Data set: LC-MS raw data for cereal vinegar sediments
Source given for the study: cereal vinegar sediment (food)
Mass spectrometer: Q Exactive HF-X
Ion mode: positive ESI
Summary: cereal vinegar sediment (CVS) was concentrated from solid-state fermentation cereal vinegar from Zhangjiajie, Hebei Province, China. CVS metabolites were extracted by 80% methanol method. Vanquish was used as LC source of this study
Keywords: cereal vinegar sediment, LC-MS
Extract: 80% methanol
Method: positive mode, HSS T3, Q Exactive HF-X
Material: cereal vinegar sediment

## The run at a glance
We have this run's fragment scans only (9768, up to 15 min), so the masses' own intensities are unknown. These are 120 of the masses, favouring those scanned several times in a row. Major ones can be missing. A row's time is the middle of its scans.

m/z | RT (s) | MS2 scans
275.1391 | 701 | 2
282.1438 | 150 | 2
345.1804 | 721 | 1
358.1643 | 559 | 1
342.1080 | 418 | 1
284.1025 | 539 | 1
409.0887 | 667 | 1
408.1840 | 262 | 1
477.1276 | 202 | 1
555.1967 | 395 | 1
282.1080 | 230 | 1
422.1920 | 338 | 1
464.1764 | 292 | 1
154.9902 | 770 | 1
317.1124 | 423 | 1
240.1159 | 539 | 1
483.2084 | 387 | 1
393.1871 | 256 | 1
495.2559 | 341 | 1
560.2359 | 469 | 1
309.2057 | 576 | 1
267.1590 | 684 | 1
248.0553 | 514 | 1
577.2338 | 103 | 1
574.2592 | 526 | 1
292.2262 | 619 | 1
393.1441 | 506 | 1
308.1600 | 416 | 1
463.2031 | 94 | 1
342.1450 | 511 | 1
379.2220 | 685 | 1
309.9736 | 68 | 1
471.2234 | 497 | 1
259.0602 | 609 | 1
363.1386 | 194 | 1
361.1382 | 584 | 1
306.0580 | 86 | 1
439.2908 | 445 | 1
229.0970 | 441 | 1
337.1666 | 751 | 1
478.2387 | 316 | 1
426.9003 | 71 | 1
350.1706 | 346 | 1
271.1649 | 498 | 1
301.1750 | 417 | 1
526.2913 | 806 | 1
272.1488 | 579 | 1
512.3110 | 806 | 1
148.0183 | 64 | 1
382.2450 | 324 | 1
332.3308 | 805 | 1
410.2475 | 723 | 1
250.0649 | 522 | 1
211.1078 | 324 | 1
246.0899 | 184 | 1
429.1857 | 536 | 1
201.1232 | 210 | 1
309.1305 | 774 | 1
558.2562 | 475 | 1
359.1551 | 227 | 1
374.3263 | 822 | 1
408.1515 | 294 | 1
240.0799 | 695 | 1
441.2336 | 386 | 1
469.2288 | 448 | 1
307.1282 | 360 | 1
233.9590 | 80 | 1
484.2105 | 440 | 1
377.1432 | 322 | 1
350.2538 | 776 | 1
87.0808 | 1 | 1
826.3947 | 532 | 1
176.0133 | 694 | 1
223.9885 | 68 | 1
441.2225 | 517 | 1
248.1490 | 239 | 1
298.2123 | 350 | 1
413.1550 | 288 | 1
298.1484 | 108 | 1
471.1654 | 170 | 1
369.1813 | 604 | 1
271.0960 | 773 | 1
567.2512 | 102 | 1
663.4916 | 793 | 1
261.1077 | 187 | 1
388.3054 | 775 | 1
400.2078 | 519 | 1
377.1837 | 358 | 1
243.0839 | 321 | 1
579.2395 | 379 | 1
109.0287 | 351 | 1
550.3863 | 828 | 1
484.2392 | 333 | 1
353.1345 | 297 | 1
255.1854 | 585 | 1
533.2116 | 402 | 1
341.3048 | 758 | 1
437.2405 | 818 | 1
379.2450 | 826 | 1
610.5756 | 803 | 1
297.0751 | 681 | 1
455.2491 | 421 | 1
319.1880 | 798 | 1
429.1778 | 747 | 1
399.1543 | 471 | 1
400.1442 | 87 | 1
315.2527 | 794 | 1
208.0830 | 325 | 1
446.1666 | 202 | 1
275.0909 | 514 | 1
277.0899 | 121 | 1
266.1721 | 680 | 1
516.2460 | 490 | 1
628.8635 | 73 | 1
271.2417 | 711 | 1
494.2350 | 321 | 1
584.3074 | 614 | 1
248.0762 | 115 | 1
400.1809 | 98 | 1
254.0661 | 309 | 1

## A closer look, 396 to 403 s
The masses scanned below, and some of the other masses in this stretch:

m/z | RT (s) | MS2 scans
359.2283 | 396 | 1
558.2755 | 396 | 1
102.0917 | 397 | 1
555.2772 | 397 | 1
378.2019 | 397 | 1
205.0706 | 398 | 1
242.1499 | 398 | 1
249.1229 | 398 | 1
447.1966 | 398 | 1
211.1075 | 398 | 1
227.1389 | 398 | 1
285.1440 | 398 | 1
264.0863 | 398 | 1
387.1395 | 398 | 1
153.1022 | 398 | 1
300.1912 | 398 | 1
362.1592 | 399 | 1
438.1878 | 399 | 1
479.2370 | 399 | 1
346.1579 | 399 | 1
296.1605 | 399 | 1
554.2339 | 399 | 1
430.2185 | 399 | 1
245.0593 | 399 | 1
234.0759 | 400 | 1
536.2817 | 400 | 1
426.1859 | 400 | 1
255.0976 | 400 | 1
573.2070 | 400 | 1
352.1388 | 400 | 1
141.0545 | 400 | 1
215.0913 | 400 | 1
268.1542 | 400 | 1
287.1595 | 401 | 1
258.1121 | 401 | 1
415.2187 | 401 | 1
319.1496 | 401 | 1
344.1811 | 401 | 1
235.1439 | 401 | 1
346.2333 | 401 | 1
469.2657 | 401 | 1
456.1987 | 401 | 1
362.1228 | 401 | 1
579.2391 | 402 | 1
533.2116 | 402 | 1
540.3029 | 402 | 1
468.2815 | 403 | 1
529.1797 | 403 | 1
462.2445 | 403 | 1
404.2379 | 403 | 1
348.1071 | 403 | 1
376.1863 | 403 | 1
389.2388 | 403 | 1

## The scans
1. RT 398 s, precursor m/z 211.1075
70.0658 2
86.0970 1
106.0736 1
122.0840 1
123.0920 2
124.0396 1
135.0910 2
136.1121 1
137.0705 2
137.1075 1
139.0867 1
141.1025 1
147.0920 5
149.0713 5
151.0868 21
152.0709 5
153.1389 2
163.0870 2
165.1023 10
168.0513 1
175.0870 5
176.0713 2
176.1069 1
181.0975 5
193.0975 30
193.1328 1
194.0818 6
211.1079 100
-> Composition C10H15N2O3+; not identified further.
Peak assignments:
  211.1079 precursor
  194.0818 C10H12NO3+ loss of NH3
  193.0975 C10H13N2O2+ loss of H2O
  181.0975 C9H13N2O2+ loss of CH2O
  176.0713 C10H10NO2+ loss of H2O + NH3
  175.0870 C10H11N2O+ loss of 2 H2O
  165.1023 C9H13N2O+ loss of CH2O2
  163.0870 C9H11N2O+ loss of CH4O2
  152.0709 C8H10NO2+ loss of C2H5NO
  151.0868 C8H11N2O+ loss of C2H4O2
  149.0713 C8H9N2O+ loss of C2H6O2
  147.0920 C9H11N2+ loss of CH2O2 + H2O
  139.0867 C7H11N2O+ loss of C3H4O2
  124.0396 C6H6NO2+ loss of C4H9NO
  123.0920 C7H11N2+ loss of C3H4O3
  86.0970 C5H12N+
  70.0658 C4H8N+

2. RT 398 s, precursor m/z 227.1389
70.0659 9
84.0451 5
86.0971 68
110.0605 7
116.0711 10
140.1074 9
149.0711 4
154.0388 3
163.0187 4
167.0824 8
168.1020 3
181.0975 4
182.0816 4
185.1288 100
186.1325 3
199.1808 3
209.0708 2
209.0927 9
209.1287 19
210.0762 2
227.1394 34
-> C11H19N2O3+; most likely C11H18N2O3 as [M+H]+. No structure assigned.
Peak assignments:
  227.1394 precursor
  209.1287 C11H17N2O2+ loss of H2O
  185.1288 C9H17N2O2+ loss of C2H2O
  167.0824 C8H11N2O2+ loss of C3H8O
  149.0711 C8H9N2O+
  140.1074 C8H14NO+ loss of C3H5NO2
  116.0711 C5H10NO2+
  110.0605 C6H8NO+
  86.0971 C5H12N+
  84.0451 C4H6NO+
  70.0659 C4H8N+

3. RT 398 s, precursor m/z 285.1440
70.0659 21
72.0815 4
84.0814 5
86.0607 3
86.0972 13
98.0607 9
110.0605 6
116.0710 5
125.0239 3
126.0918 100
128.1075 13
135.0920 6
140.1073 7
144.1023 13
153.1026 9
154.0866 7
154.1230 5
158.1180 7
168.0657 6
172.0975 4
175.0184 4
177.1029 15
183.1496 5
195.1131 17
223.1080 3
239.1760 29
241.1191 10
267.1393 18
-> Candidate ion formulas, none certain: C13H21N2O5+, score 0.86. Top candidate: [M+H]+ of C13H20N2O5. Assuming C13H21N2O5+: assigned ions: 241.1191 C11H17N2O4+, 195.1131 C10H15N2O2+, 183.1496 C10H19N2O+, 177.1029 C10H13N2O+, 168.0657 C8H10NO3+, 158.1180 C8H16NO2+, 154.1230 C9H16NO+, 154.0866 C8H12NO2+, 153.1026 C8H13N2O+, 144.1023 C7H14NO2+, 140.1073 C8H14NO+, 135.0920 C8H11N2+, 128.1075 C7H14NO+, 126.0918 C7H12NO+, 116.0710 C5H10NO2+, 110.0605 C6H8NO+, 98.0607 C5H8NO+, 86.0972 C5H12N+, 84.0814 C5H10N+, 72.0815 C4H10N+, 70.0659 C4H8N+.

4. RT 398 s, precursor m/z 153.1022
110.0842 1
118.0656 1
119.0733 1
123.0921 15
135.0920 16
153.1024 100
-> Composition C8H13N2O+; not identified further.
Peak assignments:
  153.1024 precursor
  135.0920 C8H11N2+ loss of H2O
  123.0921 C7H11N2+ loss of CH2O
  118.0656 C8H8N+ loss of H2O + NH3

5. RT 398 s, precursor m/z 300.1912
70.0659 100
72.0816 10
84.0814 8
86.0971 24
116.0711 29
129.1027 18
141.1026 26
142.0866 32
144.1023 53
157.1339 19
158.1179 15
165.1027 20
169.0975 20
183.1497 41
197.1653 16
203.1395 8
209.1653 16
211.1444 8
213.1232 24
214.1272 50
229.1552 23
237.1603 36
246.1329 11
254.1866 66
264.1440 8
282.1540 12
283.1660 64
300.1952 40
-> C14H26N3O4+; most likely C14H25N3O4 as [M+H]+. No structure assigned.
Peak assignments:
  300.1952 precursor
  283.1660 C14H23N2O4+ loss of NH3
  254.1866 C13H24N3O2+ loss of CH2O2
  237.1603 C13H21N2O2+ loss of CH5NO2
  229.1552 C11H21N2O3+ loss of C3H5NO
  211.1444 C11H19N2O2+ loss of C3H7NO2
  209.1653 C12H21N2O+ loss of C2H5NO3
  203.1395 C9H19N2O3+ loss of C5H7NO
  197.1653 C11H21N2O+
  183.1497 C10H19N2O+
  169.0975 C8H13N2O2+
  165.1027 C9H13N2O+
  158.1179 C8H16NO2+
  157.1339 C8H17N2O+
  144.1023 C7H14NO2+
  142.0866 C7H12NO2+
  141.1026 C7H13N2O+
  129.1027 C6H13N2O+
  116.0711 C5H10NO2+
  86.0971 C5H12N+
  84.0814 C5H10N+
  72.0816 C4H10N+
  70.0659 C4H8N+

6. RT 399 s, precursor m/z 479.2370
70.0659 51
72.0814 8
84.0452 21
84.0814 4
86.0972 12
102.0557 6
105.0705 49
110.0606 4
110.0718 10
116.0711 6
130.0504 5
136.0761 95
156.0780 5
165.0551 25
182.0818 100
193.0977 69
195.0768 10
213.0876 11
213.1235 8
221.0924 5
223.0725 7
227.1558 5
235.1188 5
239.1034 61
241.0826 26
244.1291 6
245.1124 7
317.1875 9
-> Low-mass fragments fit 136.0761 C8H10NO+, 116.0711 C5H10NO2+, 110.0718 C5H8N3+, 105.0705 C8H9+, 102.0557 C4H8NO2+, 86.0972 C5H12N+, 84.0452 C4H6NO+, 72.0814 C4H10N+, 70.0659 C4H8N+.

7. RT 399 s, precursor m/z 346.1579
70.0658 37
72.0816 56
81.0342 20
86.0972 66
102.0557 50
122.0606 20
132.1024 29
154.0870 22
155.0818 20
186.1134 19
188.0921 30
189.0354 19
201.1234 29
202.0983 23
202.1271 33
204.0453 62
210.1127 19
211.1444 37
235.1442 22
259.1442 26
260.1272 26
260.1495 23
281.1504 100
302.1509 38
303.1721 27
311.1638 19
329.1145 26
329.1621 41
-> Low-mass fragments fit 155.0818 C7H11N2O2+, 154.0870 C8H12NO2+, 132.1024 C6H14NO2+, 122.0606 C7H8NO+, 102.0557 C4H8NO2+, 86.0972 C5H12N+, 81.0342 C5H5O+, 72.0816 C4H10N+, 70.0658 C4H8N+.

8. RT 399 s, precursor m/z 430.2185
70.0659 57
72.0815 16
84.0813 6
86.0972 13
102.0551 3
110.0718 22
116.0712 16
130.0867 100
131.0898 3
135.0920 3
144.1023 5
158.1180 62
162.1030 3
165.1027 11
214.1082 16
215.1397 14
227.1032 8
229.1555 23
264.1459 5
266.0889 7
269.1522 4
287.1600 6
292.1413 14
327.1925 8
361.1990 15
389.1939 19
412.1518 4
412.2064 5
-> Ion formula probably C19H32N3O8+.
Peak assignments:
  389.1939 C17H29N2O8+ loss of C2H3N
  361.1990 C16H29N2O7+ loss of C3H3NO
  327.1925 C16H27N2O5+
  292.1413 C12H22NO7+
  266.0889 C9H16NO8+
  264.1459 C11H22NO6+
  229.1555 C11H21N2O3+
  227.1032 C10H15N2O4+
  215.1397 C10H19N2O3+
  214.1082 C10H16NO4+
  165.1027 C9H13N2O+
  158.1180 C8H16NO2+
  144.1023 C7H14NO2+
  130.0867 C6H12NO2+
  116.0712 C5H10NO2+
  110.0718 C5H8N3+
  86.0972 C5H12N+
  84.0813 C5H10N+
  72.0815 C4H10N+
  70.0659 C4H8N+

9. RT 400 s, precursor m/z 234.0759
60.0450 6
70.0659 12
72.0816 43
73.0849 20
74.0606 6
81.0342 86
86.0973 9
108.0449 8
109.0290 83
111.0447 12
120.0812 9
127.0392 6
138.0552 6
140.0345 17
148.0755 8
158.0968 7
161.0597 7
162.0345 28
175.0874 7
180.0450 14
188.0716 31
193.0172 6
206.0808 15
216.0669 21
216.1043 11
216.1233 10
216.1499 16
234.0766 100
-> Composition C12H12NO4+; not identified further.
Peak assignments:
  234.0766 precursor
  216.0669 C12H10NO3+ loss of H2O
  188.0716 C11H10NO2+ loss of CH2O2
  161.0597 C10H9O2+ loss of C2H3NO2
  148.0755 C9H10NO+ loss of C3H2O3
  140.0345 C6H6NO3+ loss of C6H6O
  138.0552 C7H8NO2+ loss of C5H4O2
  127.0392 C6H7O3+
  120.0812 C8H10N+
  111.0447 C6H7O2+
  109.0290 C6H5O2+
  108.0449 C6H6NO+
  81.0342 C5H5O+
  70.0659 C4H8N+
  60.0450 C2H6NO+

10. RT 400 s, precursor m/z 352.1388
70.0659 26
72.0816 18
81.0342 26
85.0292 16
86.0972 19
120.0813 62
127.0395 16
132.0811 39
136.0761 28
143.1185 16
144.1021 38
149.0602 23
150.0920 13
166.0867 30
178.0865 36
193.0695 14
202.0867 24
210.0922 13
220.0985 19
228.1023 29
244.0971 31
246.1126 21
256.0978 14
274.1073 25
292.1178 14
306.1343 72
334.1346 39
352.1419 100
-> Composition C17H22NO7+; not identified further.
Peak assignments:
  352.1419 precursor
  306.1343 C16H20NO5+ loss of CH2O2
  256.0978 C15H14NO3+
  246.1126 C14H16NO3+
  244.0971 C14H14NO3+
  228.1023 C14H14NO2+
  220.0985 C12H14NO3+
  210.0922 C14H12NO+
  202.0867 C12H12NO2+
  178.0865 C10H12NO2+
  166.0867 C9H12NO2+
  150.0920 C9H12NO+
  149.0602 C9H9O2+
  144.1021 C7H14NO2+
  136.0761 C8H10NO+
  132.0811 C9H10N+
  127.0395 C6H7O3+
  120.0813 C8H10N+
  86.0972 C5H12N+
  85.0292 C4H5O2+
  81.0342 C5H5O+
  72.0816 C4H10N+
  70.0659 C4H8N+

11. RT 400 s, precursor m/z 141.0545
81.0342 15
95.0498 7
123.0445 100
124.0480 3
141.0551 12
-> C7H9O3+; most likely C7H8O3 as [M+H]+. No structure assigned.
Peak assignments:
  141.0551 precursor
  123.0445 C7H7O2+ loss of H2O
  95.0498 C6H7O+ loss of CH2O2
  81.0342 C5H5O+ loss of C2H4O2

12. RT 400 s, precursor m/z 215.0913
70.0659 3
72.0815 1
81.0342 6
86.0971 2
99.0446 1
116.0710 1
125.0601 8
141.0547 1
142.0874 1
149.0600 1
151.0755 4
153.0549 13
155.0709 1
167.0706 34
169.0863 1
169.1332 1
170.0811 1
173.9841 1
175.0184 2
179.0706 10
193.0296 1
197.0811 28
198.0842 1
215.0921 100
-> C10H15O5+; most likely C10H14O5 as [M+H]+. No structure assigned.
Peak assignments:
  215.0921 precursor
  197.0811 C10H13O4+ loss of H2O
  179.0706 C10H11O3+ loss of 2 H2O
  169.0863 C9H13O3+ loss of CH2O2
  167.0706 C9H11O3+ loss of CH4O2
  153.0549 C8H9O3+ loss of C2H6O2
  151.0755 C9H11O2+ loss of CH2O2 + H2O
  125.0601 C7H9O2+ loss of C3H6O3
  81.0342 C5H5O+

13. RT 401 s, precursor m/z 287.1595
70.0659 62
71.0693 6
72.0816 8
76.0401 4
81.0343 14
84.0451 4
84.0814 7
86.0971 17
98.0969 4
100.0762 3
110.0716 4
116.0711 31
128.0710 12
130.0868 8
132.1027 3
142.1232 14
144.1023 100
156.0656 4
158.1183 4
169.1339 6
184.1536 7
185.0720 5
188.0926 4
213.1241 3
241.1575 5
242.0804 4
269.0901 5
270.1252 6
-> C13H23N2O5+; most likely C13H22N2O5 as [M+H]+. No structure assigned. Likely class: Carboxylic acids and derivatives.
Peak assignments:
  188.0926 C8H14NO4+ loss of C5H9NO
  185.0720 C11H9N2O+
  169.1339 C9H17N2O+
  158.1183 C8H16NO2+
  156.0656 C7H10NO3+
  144.1023 C7H14NO2+
  142.1232 C8H16NO+
  130.0868 C6H12NO2+
  128.0710 C6H10NO2+
  116.0711 C5H10NO2+
  86.0971 C5H12N+
  84.0814 C5H10N+
  81.0343 C5H5O+
  72.0816 C4H10N+
  70.0659 C4H8N+

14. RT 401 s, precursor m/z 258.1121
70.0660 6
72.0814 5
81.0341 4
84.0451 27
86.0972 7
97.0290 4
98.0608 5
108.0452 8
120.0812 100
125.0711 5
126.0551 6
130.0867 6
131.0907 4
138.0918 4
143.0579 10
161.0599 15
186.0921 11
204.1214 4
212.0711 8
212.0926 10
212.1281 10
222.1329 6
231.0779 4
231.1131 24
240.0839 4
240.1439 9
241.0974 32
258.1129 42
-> Ion formula probably C15H16NO3+.
Peak assignments:
  258.1129 precursor
  212.0711 C13H10NO2+ loss of C2H6O
  186.0921 C12H12NO+ loss of C3H4O2
  161.0599 C10H9O2+ loss of C5H7NO
  138.0918 C8H12NO+
  126.0551 C6H8NO2+
  120.0812 C8H10N+
  108.0452 C6H6NO+
  98.0608 C5H8NO+
  84.0451 C4H6NO+
  81.0341 C5H5O+
  72.0814 C4H10N+
  70.0660 C4H8N+

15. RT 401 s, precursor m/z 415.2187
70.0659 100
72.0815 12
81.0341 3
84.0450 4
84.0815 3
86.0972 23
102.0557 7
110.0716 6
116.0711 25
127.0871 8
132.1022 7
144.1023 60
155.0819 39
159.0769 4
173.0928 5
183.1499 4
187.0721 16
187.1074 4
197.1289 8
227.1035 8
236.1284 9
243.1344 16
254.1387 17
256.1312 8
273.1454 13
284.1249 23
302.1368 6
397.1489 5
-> C18H31N4O7+; most likely C18H30N4O7 as [M+H]+. No structure assigned.
Peak assignments:
  302.1368 C12H20N3O6+
  284.1249 C12H18N3O5+
  273.1454 C12H21N2O5+
  256.1312 C11H18N3O4+
  254.1387 C11H18N4O3+•
  243.1344 C11H19N2O4+
  236.1284 C13H18NO3+
  227.1035 C10H15N2O4+
  197.1289 C10H17N2O2+
  187.0721 C7H11N2O4+
  173.0928 C7H13N2O3+
  159.0769 C6H11N2O3+
  155.0819 C7H11N2O2+
  144.1023 C7H14NO2+
  132.1022 C6H14NO2+
  127.0871 C6H11N2O+
  116.0711 C5H10NO2+
  110.0716 C5H8N3+
  102.0557 C4H8NO2+
  86.0972 C5H12N+
  72.0815 C4H10N+
  70.0659 C4H8N+

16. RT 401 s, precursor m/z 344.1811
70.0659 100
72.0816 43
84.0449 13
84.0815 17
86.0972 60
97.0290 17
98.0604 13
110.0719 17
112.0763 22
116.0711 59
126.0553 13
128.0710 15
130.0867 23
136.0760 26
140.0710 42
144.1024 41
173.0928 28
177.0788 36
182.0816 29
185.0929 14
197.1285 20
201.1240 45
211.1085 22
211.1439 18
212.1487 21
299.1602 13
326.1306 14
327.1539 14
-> Ion formula probably C15H26N3O6+.
Structure candidates for C15H25N3O6 [M+H]+, most likely first:
  Glu-Val-Pro, CC(C)C(NC(=O)C(N)CCC(=O)O)C(=O)N1CCCC1C(=O)O 0.15
  Asp-Leu-Pro, CC(C)CC(NC(=O)C(N)CC(=O)O)C(=O)N1CCCC1C(=O)O 0.07
  Leu-Asp-Pro, CC(C)CC(N)C(=O)NC(CC(=O)O)C(=O)N1CCCC1C(=O)O 0.07
  Asp-Ile-Pro, CCC(C)C(NC(=O)C(N)CC(=O)O)C(=O)N1CCCC1C(=O)O 0.07
  Val-Glu-Pro, CC(C)C(N)C(=O)NC(CCC(=O)O)C(=O)N1CCCC1C(=O)O 0.04
  none of these 0.60
Peak assignments:
  211.1085 C10H15N2O3+
  201.1240 C9H17N2O3+
  197.1285 C10H17N2O2+
  185.0929 C8H13N2O3+
  182.0816 C9H12NO3+
  177.0788 C10H11NO2+•
  173.0928 C7H13N2O3+
  144.1024 C7H14NO2+
  140.0710 C7H10NO2+
  136.0760 C8H10NO+
  130.0867 C6H12NO2+
  128.0710 C6H10NO2+
  126.0553 C6H8NO2+
  116.0711 C5H10NO2+
  112.0763 C6H10NO+
  110.0719 C5H8N3+
  98.0604 C5H8NO+
  97.0290 C5H5O2+
  86.0972 C5H12N+
  84.0815 C5H10N+
  84.0449 C4H6NO+
  72.0816 C4H10N+
  70.0659 C4H8N+

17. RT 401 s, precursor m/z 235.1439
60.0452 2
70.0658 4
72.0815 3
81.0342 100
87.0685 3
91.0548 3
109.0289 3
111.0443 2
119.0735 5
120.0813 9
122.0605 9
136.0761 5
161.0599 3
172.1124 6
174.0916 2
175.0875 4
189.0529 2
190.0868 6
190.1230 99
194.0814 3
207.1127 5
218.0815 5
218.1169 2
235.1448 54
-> Composition C13H19N2O2+; not identified further.
Peak assignments:
  235.1448 precursor
  207.1127 C11H15N2O2+ loss of C2H4
  190.1230 C12H16NO+ loss of CH3NO
  190.0868 C11H12NO2+ loss of C2H7N
  175.0875 C10H11N2O+ loss of C3H8O
  172.1124 C12H14N+ loss of CH5NO2
  136.0761 C8H10NO+ loss of C5H9NO
  122.0605 C7H8NO+
  120.0813 C8H10N+
  81.0342 C5H5O+

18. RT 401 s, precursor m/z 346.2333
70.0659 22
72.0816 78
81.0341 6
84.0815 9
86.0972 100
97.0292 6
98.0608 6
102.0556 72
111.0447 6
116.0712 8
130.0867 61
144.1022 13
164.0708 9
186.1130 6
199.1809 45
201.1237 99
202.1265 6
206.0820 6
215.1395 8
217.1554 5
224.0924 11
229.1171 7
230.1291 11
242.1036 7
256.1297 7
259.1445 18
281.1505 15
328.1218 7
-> C16H32N3O5+; most likely C16H31N3O5 as [M+H]+. No structure assigned.
Peak assignments:
  230.1291 C13H16N3O+
  217.1554 C10H21N2O3+
  215.1395 C10H19N2O3+
  201.1237 C9H17N2O3+
  199.1809 C11H23N2O+
  186.1130 C9H16NO3+
  164.0708 C9H10NO2+
  144.1022 C7H14NO2+
  130.0867 C6H12NO2+
  116.0712 C5H10NO2+
  111.0447 C6H7O2+
  102.0556 C4H8NO2+
  98.0608 C5H8NO+
  97.0292 C5H5O2+
  86.0972 C5H12N+
  84.0815 C5H10N+
  81.0341 C5H5O+
  72.0816 C4H10N+
  70.0659 C4H8N+

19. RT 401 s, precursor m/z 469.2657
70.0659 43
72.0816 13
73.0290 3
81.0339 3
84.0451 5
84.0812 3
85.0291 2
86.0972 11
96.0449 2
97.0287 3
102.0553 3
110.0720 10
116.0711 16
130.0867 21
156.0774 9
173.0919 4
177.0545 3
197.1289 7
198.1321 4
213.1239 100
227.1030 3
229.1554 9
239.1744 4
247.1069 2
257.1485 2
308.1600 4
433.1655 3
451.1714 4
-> C22H37N4O7+; most likely C22H36N4O7 as [M+H]+. No structure assigned.
Peak assignments:
  229.1554 C11H21N2O3+
  213.1239 C10H17N2O3+
  197.1289 C10H17N2O2+
  156.0774 C6H10N3O2+
  130.0867 C6H12NO2+
  116.0711 C5H10NO2+
  110.0720 C5H8N3+
  86.0972 C5H12N+
  84.0451 C4H6NO+
  72.0816 C4H10N+
  70.0659 C4H8N+

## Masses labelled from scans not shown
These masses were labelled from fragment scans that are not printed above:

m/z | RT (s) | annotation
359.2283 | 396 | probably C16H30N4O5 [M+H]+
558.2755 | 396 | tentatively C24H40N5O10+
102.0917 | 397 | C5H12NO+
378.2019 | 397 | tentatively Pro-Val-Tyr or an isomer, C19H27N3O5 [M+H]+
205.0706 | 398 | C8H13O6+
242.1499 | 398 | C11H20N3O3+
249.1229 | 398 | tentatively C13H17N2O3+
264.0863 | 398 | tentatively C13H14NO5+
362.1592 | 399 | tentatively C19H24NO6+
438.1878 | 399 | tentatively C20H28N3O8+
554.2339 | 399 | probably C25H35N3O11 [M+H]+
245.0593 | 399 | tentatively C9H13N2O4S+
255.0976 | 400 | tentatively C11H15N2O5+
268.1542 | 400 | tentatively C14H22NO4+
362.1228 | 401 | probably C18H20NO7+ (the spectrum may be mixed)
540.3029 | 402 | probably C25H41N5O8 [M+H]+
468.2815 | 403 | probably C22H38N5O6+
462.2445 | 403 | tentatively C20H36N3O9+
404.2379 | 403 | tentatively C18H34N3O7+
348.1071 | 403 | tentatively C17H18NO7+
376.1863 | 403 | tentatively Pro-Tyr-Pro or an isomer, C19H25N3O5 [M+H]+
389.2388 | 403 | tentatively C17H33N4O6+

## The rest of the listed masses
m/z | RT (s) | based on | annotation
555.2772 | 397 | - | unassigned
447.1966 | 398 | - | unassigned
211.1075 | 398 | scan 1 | C10H15N2O3+
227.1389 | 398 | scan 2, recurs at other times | probably C11H18N2O3 [M+H]+ (perhaps background, or a peak's tail)
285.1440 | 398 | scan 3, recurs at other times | unassigned (perhaps background, or a peak's tail)
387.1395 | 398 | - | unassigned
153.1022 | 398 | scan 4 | C8H13N2O+
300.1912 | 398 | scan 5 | probably C14H25N3O4 [M+H]+
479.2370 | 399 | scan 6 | unassigned
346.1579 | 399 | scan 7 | unassigned
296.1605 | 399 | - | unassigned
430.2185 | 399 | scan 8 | tentatively C19H32N3O8+
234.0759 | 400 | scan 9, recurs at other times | C12H12NO4+ (perhaps background, or a peak's tail)
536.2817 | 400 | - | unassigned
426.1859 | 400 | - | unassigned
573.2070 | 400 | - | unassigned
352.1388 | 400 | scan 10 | C17H22NO7+
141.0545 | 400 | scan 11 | probably C7H8O3 [M+H]+
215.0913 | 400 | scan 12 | probably C10H14O5 [M+H]+
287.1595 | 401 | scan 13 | probably C13H22N2O5 [M+H]+
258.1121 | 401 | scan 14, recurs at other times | tentatively C15H16NO3+ (perhaps background, or a peak's tail)
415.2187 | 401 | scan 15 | probably C18H30N4O7 [M+H]+
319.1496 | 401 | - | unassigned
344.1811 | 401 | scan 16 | tentatively C15H26N3O6+
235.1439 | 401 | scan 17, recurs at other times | C13H19N2O2+ (perhaps background, or a peak's tail)
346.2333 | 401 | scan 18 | probably C16H31N3O5 [M+H]+
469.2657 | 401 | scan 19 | probably C22H36N4O7 [M+H]+
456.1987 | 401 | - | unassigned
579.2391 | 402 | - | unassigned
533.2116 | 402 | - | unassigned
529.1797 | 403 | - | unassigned